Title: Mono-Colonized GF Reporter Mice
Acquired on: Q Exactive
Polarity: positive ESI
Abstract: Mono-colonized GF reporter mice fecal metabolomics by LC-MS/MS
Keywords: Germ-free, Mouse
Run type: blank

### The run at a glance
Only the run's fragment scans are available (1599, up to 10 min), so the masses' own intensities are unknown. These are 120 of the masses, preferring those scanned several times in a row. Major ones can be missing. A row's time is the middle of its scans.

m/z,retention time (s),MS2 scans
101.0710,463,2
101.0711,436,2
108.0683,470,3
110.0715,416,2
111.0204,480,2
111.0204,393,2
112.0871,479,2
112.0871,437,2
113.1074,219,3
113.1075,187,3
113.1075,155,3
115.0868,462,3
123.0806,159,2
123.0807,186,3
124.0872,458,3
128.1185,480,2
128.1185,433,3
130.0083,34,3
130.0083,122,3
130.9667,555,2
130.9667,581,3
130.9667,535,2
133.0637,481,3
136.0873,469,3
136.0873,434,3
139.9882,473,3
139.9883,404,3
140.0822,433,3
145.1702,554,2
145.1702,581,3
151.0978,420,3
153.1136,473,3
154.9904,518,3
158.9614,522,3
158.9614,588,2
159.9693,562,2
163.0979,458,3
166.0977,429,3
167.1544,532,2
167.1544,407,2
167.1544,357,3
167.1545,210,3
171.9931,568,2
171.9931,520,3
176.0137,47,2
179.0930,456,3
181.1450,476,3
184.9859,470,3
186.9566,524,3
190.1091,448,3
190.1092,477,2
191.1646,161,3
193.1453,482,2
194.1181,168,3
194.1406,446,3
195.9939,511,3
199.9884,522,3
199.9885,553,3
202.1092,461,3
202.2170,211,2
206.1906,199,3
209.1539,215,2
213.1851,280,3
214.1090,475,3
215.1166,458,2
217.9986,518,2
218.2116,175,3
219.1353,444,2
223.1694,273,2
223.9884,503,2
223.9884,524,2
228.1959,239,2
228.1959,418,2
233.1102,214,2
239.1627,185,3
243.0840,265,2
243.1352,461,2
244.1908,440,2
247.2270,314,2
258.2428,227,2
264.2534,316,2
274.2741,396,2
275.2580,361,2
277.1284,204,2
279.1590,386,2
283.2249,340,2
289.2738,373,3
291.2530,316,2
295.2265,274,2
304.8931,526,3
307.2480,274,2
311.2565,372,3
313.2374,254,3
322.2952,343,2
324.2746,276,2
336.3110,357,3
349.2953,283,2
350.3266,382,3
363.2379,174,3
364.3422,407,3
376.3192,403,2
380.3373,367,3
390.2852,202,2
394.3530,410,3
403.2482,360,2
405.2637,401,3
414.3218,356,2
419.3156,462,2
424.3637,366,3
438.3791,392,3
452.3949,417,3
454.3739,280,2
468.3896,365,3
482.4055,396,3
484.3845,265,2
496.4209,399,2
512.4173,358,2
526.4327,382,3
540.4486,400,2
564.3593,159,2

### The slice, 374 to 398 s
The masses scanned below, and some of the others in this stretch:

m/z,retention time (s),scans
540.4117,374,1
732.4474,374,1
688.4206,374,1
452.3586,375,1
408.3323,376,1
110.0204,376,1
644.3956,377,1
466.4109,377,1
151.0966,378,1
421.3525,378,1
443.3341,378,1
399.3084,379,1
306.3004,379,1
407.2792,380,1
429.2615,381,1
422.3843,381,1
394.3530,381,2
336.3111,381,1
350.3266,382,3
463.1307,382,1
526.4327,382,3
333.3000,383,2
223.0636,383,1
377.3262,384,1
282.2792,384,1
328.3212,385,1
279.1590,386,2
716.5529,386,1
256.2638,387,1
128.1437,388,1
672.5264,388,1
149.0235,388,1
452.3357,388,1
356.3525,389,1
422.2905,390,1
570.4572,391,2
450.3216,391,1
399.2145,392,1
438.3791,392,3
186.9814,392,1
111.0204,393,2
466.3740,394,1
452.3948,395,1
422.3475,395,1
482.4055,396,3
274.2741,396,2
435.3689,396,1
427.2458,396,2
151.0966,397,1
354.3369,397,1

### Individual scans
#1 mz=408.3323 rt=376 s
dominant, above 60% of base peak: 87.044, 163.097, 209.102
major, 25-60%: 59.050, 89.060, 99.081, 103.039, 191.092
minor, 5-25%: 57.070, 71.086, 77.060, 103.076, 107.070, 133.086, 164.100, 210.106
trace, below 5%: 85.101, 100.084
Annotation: C21H46NO6+; most likely C21H42O6 as [M+NH4]+. No structure assigned.
Assigned peaks:
57.070 = C4H9+
59.050 = C3H7O+
71.086 = C5H11+
77.060 = C3H9O2+
85.101 = C6H13+
87.044 = C4H7O2+
99.081 = C6H11O+
103.039 = C4H7O3+
103.076 = C5H11O2+
107.070 = C4H11O3+
163.097 = C7H15O4+
191.092 = C8H15O5+
209.102 = C8H17O6+ (loss of C13H29N)

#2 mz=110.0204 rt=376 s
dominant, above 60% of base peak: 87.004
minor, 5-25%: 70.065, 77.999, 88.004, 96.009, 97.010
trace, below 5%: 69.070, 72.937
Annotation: Likely inorganic or metal-containing ion.

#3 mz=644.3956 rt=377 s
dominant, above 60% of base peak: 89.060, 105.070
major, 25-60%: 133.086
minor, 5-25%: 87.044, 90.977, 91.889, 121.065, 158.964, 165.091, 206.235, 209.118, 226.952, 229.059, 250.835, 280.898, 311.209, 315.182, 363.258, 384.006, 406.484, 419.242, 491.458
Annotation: Low-mass fragments fit 165.091 C10H13O2+, 133.086 C6H13O3+, 121.065 C8H9O+, 105.070 C8H9+, 89.060 C4H9O2+, 87.044 C4H7O2+. Often a marker: 133.086 (polyethylene glycol unit), 89.060 (polyethylene glycol unit); isomers are possible.

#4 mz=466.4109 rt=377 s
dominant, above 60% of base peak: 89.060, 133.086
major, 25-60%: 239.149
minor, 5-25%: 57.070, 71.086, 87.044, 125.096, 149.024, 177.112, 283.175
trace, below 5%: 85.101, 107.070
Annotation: Tentative composition C25H56NO6+.
Candidates for C25H52O6 [M+NH4]+, with the chance of each:
CCCCCCCCCCCCCCCOCCOCCOCCOCCOCCO: 0.16
CCCCCCCCCCCCCC(C)OCCOCCOCCOCCOCCO (in silico): 0.08
something else: 0.76
Assigned peaks:
57.070 = C4H9+
71.086 = C5H11+
87.044 = C4H7O2+
125.096 = C8H13O+
239.149 = C10H23O6+

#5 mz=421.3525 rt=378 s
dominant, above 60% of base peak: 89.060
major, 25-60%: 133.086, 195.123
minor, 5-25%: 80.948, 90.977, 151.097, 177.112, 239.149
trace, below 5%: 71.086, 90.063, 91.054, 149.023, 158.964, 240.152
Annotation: C23H49O6+; most likely C23H48O6 as [M+H]+. No structure assigned. Class: Organooxygen compounds.
Candidates for C23H48O6 [M+H]+, with the chance of each:
2-[2-[2-[2-(2-tridecoxyethoxy)ethoxy]ethoxy]ethoxy]ethanol, CCCCCCCCCCCCCOCCOCCOCCOCCOCCO: 0.16
CCCCCCCCCCCC(C)OCCOCCOCCOCCOCCO (in silico): 0.08
something else: 0.76
Assigned peaks:
91.054 = C7H7+
151.097 = C6H15O4+
195.123 = C8H19O5+
239.149 = C10H23O6+ (loss of C13H26)

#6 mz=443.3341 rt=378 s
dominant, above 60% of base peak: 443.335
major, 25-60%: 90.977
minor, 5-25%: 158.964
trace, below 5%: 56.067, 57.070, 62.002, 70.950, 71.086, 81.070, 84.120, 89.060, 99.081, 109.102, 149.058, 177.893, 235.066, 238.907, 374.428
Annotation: Appears at about the same time as scan 5, and the two masses fit one molecule, C23H48O6, as [M+H]+ there and [M+Na]+ here. The ion is then C23H48NaO6+.

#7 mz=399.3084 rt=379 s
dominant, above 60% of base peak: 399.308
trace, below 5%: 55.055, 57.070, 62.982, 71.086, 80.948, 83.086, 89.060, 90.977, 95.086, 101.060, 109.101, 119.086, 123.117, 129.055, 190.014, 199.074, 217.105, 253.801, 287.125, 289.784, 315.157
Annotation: C21H44NaO5+; most likely C21H44O5 as [M+Na]+. No structure assigned. This ion alone may not settle the call.
Assigned peaks:
55.055 = C4H7+
57.070 = C4H9+
71.086 = C5H11+
83.086 = C6H11+
95.086 = C7H11+
101.060 = C5H9O2+
109.101 = C8H13+
119.086 = C9H11+
123.117 = C9H15+
129.055 = C6H9O3+
217.105 = C8H18NaO5+ (loss of C13H26)
399.308 = precursor

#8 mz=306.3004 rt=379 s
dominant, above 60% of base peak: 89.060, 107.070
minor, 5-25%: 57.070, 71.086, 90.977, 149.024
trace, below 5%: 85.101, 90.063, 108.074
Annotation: Tentatively 2-(2-tridecoxyethoxy)ethanol, CCCCCCCCCCCCCOCCOCCO or a related isomer (C17H36O3, [M+NH4]+).
Assigned peaks:
57.070 = C4H9+
71.086 = C5H11+
85.101 = C6H13+
107.070 = C4H11O3+ (loss of C13H29N)

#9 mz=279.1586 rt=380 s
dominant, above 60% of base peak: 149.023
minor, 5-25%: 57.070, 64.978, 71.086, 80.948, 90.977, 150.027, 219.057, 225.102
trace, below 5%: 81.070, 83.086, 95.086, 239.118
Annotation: C16H23O4+; most likely C16H22O4 as [M+H]+. No structure assigned.
Candidates for C16H22O4 [M+H]+, with the chance of each:
Dibutyl phthalate, CCCCOC(=O)c1ccccc1C(=O)OCCCC: 0.28
O=C1CCC2(CC1)OOC1(O2)C2CC3CC(C2)CC1C3: 0.07
Diisobutyl phthalate, CC(C)COC(=O)c1ccccc1C(=O)OCC(C)C: 0.06
something else: 0.59
Assigned peaks:
57.070 = C4H9+
71.086 = C5H11+
149.023 = C8H5O3+ (loss of C8H18O)

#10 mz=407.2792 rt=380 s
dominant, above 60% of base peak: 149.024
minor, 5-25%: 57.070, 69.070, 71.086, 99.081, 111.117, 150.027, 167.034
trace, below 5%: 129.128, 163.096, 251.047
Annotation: C24H39O5+; most likely C24H38O5 as [M+H]+. No structure assigned.
Assigned peaks:
57.070 = C4H9+
69.070 = C5H9+
71.086 = C5H11+
99.081 = C6H11O+
111.117 = C8H15+
129.128 = C8H17O+
149.024 = C8H5O3+
163.096 = C7H15O4+
167.034 = C8H7O4+

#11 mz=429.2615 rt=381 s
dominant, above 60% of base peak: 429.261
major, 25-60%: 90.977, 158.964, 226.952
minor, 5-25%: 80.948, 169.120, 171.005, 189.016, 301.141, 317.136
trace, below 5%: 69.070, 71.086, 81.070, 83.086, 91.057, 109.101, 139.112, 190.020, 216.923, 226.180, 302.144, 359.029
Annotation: Appears at about the same time as scan 1, and the two masses fit one molecule, C21H42O6, as [M+NH4]+ there and [M+K]+ here. Going by this scan only: C24H38NaO5+; most likely C24H38O5 as [M+Na]+. No structure assigned. Some main peaks are unassigned, so the spectrum may be mixed.

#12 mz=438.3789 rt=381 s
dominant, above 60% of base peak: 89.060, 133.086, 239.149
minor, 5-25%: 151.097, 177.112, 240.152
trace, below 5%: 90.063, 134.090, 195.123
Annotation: C23H52NO6+; most likely C23H48O6 as [M+NH4]+. No structure assigned.
Candidates for C23H48O6 [M+NH4]+, with the chance of each:
2-[2-[2-[2-(2-tridecoxyethoxy)ethoxy]ethoxy]ethoxy]ethanol, CCCCCCCCCCCCCOCCOCCOCCOCCOCCO: 0.20
CCCCCCCCCCCC(C)OCCOCCOCCOCCOCCO (in silico): 0.11
something else: 0.69
Assigned peaks:
151.097 = C6H15O4+
195.123 = C8H19O5+
239.149 = C10H23O6+ (loss of C13H29N)

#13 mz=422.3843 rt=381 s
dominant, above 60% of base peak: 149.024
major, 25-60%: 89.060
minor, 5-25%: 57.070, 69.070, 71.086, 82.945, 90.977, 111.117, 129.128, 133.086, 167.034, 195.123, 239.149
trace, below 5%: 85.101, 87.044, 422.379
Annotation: Tentative composition C23H52NO5+.
Assigned peaks:
57.070 = C4H9+
69.070 = C5H9+
71.086 = C5H11+
111.117 = C8H15+
129.128 = C8H17O+
195.123 = C8H19O5+

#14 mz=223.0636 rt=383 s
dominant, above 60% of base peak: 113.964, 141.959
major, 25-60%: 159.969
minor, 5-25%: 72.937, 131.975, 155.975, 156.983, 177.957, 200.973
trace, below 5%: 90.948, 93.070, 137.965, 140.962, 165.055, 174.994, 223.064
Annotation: Likely inorganic or metal-containing ion.

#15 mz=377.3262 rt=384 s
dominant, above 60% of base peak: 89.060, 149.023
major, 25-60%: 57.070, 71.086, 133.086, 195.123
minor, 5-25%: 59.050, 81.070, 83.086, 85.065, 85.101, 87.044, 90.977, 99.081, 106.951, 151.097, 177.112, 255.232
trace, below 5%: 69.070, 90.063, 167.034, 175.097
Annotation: Tentatively 2-[2-[2-(2-tridecoxyethoxy)ethoxy]ethoxy]ethanol, CCCCCCCCCCCCCOCCOCCOCCOCCO or a related isomer (C21H44O5, [M+H]+). Class: Organooxygen compounds.
Assigned peaks:
57.070 = C4H9+
59.050 = C3H7O+
69.070 = C5H9+
71.086 = C5H11+
81.070 = C6H9+
83.086 = C6H11+
85.065 = C5H9O+
85.101 = C6H13+
87.044 = C4H7O2+
99.081 = C6H11O+
151.097 = C6H15O4+
175.097 = C8H15O4+
195.123 = C8H19O5+ (loss of C13H26)

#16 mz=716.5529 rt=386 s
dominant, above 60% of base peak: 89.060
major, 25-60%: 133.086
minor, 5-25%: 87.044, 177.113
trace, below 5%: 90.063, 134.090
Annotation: C36H78NO12+; most likely C36H74O12 as [M+NH4]+. No structure assigned.
Candidates for C36H74O12 [M+NH4]+, with the chance of each:
CCCCCCCCCCCCCCOCCOCCOCCOCCOCCOCCOCCOCCOCCOCCOCCO: 0.46
something else: 0.54
Assigned peaks:
87.044 = C4H7O2+
89.060 = C4H9O2+
133.086 = C6H13O3+
177.113 = C8H17O4+

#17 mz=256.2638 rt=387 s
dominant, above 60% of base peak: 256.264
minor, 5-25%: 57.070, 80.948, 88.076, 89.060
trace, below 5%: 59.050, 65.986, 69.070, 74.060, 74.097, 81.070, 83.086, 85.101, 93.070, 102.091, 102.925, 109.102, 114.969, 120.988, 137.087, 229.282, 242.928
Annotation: C16H34NO+; most likely C16H33NO as [M+H]+. No structure assigned.
Candidates for C16H33NO [M+H]+, with the chance of each:
Palmitamide, CCCCCCCCCCCCCCCC(N)=O: 0.16
something else: 0.84
Assigned peaks:
57.070 = C4H9+ (loss of C12H25NO)
59.050 = C3H7O+ (loss of C13H27N)
69.070 = C5H9+ (loss of C11H25NO)
74.060 = C3H8NO+ (loss of C13H26)
74.097 = C4H12N+ (loss of C12H22O)
81.070 = C6H9+
83.086 = C6H11+ (loss of C10H23NO)
85.101 = C6H13+ (loss of C10H21NO)
88.076 = C4H10NO+ (loss of C12H24)
93.070 = C7H9+
102.091 = C5H12NO+ (loss of C11H22)
109.102 = C8H13+
256.264 = precursor

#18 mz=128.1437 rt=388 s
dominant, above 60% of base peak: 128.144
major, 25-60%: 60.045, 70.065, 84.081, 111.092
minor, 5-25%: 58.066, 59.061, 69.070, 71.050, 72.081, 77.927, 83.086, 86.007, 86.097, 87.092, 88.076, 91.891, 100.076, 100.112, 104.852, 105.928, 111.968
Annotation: Tentative composition C8H18N+. This spectrum alone may not be enough to confirm it.

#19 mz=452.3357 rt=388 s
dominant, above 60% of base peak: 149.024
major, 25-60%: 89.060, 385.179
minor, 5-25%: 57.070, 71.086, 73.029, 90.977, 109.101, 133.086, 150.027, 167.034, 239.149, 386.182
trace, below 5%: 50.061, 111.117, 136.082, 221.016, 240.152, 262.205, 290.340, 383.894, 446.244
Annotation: Low-mass fragments fit 133.086 C6H13O3+, 109.101 C8H13+, 89.060 C4H9O2+, 73.029 C3H5O2+, 71.086 C5H11+, 57.070 C4H9+. Often a marker: 133.086 (polyethylene glycol unit), 89.060 (polyethylene glycol unit); isomers are possible.

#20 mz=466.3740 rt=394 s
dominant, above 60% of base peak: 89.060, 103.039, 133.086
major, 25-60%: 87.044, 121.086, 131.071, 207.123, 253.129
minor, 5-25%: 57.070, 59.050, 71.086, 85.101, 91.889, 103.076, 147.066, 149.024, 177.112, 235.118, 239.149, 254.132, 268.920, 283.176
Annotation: C24H52NO7+; most likely C24H48O7 as [M+NH4]+. No structure assigned.
Assigned peaks:
57.070 = C4H9+
59.050 = C3H7O+
71.086 = C5H11+
85.101 = C6H13+
87.044 = C4H7O2+
103.039 = C4H7O3+
103.076 = C5H11O2+
121.086 = C5H13O3+
131.071 = C6H11O3+
147.066 = C6H11O4+
207.123 = C9H19O5+
235.118 = C10H19O6+
239.149 = C10H23O6+
253.129 = C10H21O7+
283.176 = C12H27O7+ (loss of C12H25N)

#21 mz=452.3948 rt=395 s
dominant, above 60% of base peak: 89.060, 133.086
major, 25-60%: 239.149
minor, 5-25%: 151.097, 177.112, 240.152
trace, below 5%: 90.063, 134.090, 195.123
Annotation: [M+NH4]+ of C24H50O6; probably CCCCCCCCCCCCCCOCCOCCOCCOCCOCCO or a near isomer.
Assigned peaks:
151.097 = C6H15O4+
195.123 = C8H19O5+
239.149 = C10H23O6+

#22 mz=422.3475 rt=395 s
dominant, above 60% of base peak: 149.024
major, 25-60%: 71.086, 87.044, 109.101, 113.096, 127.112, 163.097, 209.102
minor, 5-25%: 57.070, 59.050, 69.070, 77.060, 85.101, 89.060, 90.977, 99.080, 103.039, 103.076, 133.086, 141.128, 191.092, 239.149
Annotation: C22H48NO6+; most likely C22H44O6 as [M+NH4]+. No structure assigned.
Assigned peaks:
57.070 = C4H9+
59.050 = C3H7O+
69.070 = C5H9+
71.086 = C5H11+
77.060 = C3H9O2+
85.101 = C6H13+
87.044 = C4H7O2+
99.080 = C6H11O+
103.039 = C4H7O3+
103.076 = C5H11O2+
109.101 = C8H13+
113.096 = C7H13O+
127.112 = C8H15O+
141.128 = C9H17O+
163.097 = C7H15O4+
191.092 = C8H15O5+
209.102 = C8H17O6+
239.149 = C10H23O6+ (loss of C12H25N)

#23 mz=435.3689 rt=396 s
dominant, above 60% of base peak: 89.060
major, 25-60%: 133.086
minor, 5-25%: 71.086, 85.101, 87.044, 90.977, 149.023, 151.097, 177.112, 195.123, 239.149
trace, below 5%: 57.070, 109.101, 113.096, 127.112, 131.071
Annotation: Appears at about the same time as scan 21, and the two masses fit one molecule, C24H50O6, as [M+NH4]+ there and [M+H]+ here. Tentatively CCCCCCCCCCCCCCOCCOCCOCCOCCOCCO or a related isomer (C24H50O6, [M+H]+).
Assigned peaks:
57.070 = C4H9+
71.086 = C5H11+
85.101 = C6H13+
87.044 = C4H7O2+
127.112 = C8H15O+
151.097 = C6H15O4+
195.123 = C8H19O5+
239.149 = C10H23O6+ (loss of C14H28)

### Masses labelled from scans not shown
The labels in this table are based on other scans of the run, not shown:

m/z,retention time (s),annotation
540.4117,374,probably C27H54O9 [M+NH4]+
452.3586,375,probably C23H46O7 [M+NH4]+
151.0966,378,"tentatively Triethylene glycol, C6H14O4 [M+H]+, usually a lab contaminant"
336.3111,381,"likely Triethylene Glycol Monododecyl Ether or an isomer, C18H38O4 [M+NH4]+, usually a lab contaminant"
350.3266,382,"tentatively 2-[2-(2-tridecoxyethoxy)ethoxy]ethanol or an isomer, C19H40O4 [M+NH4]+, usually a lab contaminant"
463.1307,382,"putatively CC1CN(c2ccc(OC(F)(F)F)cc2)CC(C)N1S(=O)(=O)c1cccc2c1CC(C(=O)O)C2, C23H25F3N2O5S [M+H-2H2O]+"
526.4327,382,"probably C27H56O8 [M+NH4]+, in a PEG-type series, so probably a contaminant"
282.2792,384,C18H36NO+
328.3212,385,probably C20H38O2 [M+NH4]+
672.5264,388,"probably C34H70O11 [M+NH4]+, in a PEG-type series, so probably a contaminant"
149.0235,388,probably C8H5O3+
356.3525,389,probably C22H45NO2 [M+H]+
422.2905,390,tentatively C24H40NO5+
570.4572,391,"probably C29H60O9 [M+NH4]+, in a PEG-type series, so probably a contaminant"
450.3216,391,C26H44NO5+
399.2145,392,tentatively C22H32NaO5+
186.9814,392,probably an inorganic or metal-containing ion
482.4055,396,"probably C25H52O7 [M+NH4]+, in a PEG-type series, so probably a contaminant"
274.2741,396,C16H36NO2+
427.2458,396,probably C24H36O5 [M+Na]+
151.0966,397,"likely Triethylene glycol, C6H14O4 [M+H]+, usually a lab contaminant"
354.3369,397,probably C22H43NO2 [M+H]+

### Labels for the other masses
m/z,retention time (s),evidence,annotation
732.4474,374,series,"likely an ethoxylated polymer, one of a series 44.026 Da apart in neutral mass"
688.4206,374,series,"likely an ethoxylated polymer, one of a series 44.026 Da apart in neutral mass"
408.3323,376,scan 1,probably C21H42O6 [M+NH4]+
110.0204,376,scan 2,probably an inorganic or metal-containing ion
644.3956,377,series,"likely an ethoxylated polymer, one of a series 44.026 Da apart in neutral mass"
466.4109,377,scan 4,tentatively C25H56NO6+
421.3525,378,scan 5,probably C23H48O6 [M+H]+
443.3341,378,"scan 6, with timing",probably [M+Na]+ of the molecule that gives 421.3525 (C23H48O6)
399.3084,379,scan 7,probably C21H44O5 [M+Na]+
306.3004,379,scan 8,"tentatively 2-(2-tridecoxyethoxy)ethanol or an isomer, C17H36O3 [M+NH4]+, usually a lab contaminant"
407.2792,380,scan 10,probably C24H38O5 [M+H]+
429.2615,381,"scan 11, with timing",probably [M+Na]+ of the molecule that gives 407.2792 (C24H38O5)
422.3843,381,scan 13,tentatively C23H52NO5+
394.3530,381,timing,"probably [M+NH4]+ of the molecule that gives 377.3262 (C21H44O5), usually a lab contaminant"
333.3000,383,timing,"probably [M+H]+ of the molecule that gives 350.3266 (tentatively 2-[2-(2-tridecoxyethoxy)ethoxy]ethanol or an isomer), usually a lab contaminant"
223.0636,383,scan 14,probably an inorganic or metal-containing ion
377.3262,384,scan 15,"tentatively 2-[2-[2-(2-tridecoxyethoxy)ethoxy]ethoxy]ethanol or an isomer, C21H44O5 [M+H]+, usually a lab contaminant"
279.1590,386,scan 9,probably C16H22O4 [M+H]+
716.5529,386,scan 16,"probably C36H74O12 [M+NH4]+, in a PEG-type series, so probably a contaminant"
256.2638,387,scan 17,probably C16H33NO [M+H]+
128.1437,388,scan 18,tentatively C8H18N+
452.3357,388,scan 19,not assigned
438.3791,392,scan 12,"probably C23H48O6 [M+NH4]+, in a PEG-type series, so probably a contaminant"
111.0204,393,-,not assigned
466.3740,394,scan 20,probably C24H48O7 [M+NH4]+
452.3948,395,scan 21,"likely CCCCCCCCCCCCCCOCCOCCOCCOCCOCCO or an isomer, C24H50O6 [M+NH4]+, usually a lab contaminant"
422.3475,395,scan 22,probably C22H44O6 [M+NH4]+
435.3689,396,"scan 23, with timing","probably [M+H]+ of the molecule that gives 452.3948 (likely CCCCCCCCCCCCCCOCCOCCOCCOCCOCCO or an isomer), usually a lab contaminant"

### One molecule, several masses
- At 378 s, 2 masses probably come from one molecule, C23H48O6: 421.3525 [M+H]+ and 443.3341 [M+Na]+.
- At 380 s, 2 masses probably come from one molecule, C24H38O5: 407.2792 [M+H]+ and 429.2615 [M+Na]+.
- At 382 s, 2 masses probably come from one molecule, tentatively 2-[2-(2-tridecoxyethoxy)ethoxy]ethanol or an isomer (C19H40O4), usually a lab contaminant: 350.3266 [M+NH4]+ and 333.3000 [M+H]+.
- At 384 s, 2 masses probably come from one molecule, tentatively 2-[2-[2-(2-tridecoxyethoxy)ethoxy]ethoxy]ethanol or an isomer (C21H44O5), usually a lab contaminant: 377.3262 [M+H]+ and 394.3530 [M+NH4]+.
- At 395 s, 2 masses probably come from one molecule, likely CCCCCCCCCCCCCCOCCOCCOCCOCCOCCO or an isomer (C24H50O6), usually a lab contaminant: 452.3948 [M+NH4]+ and 435.3689 [M+H]+.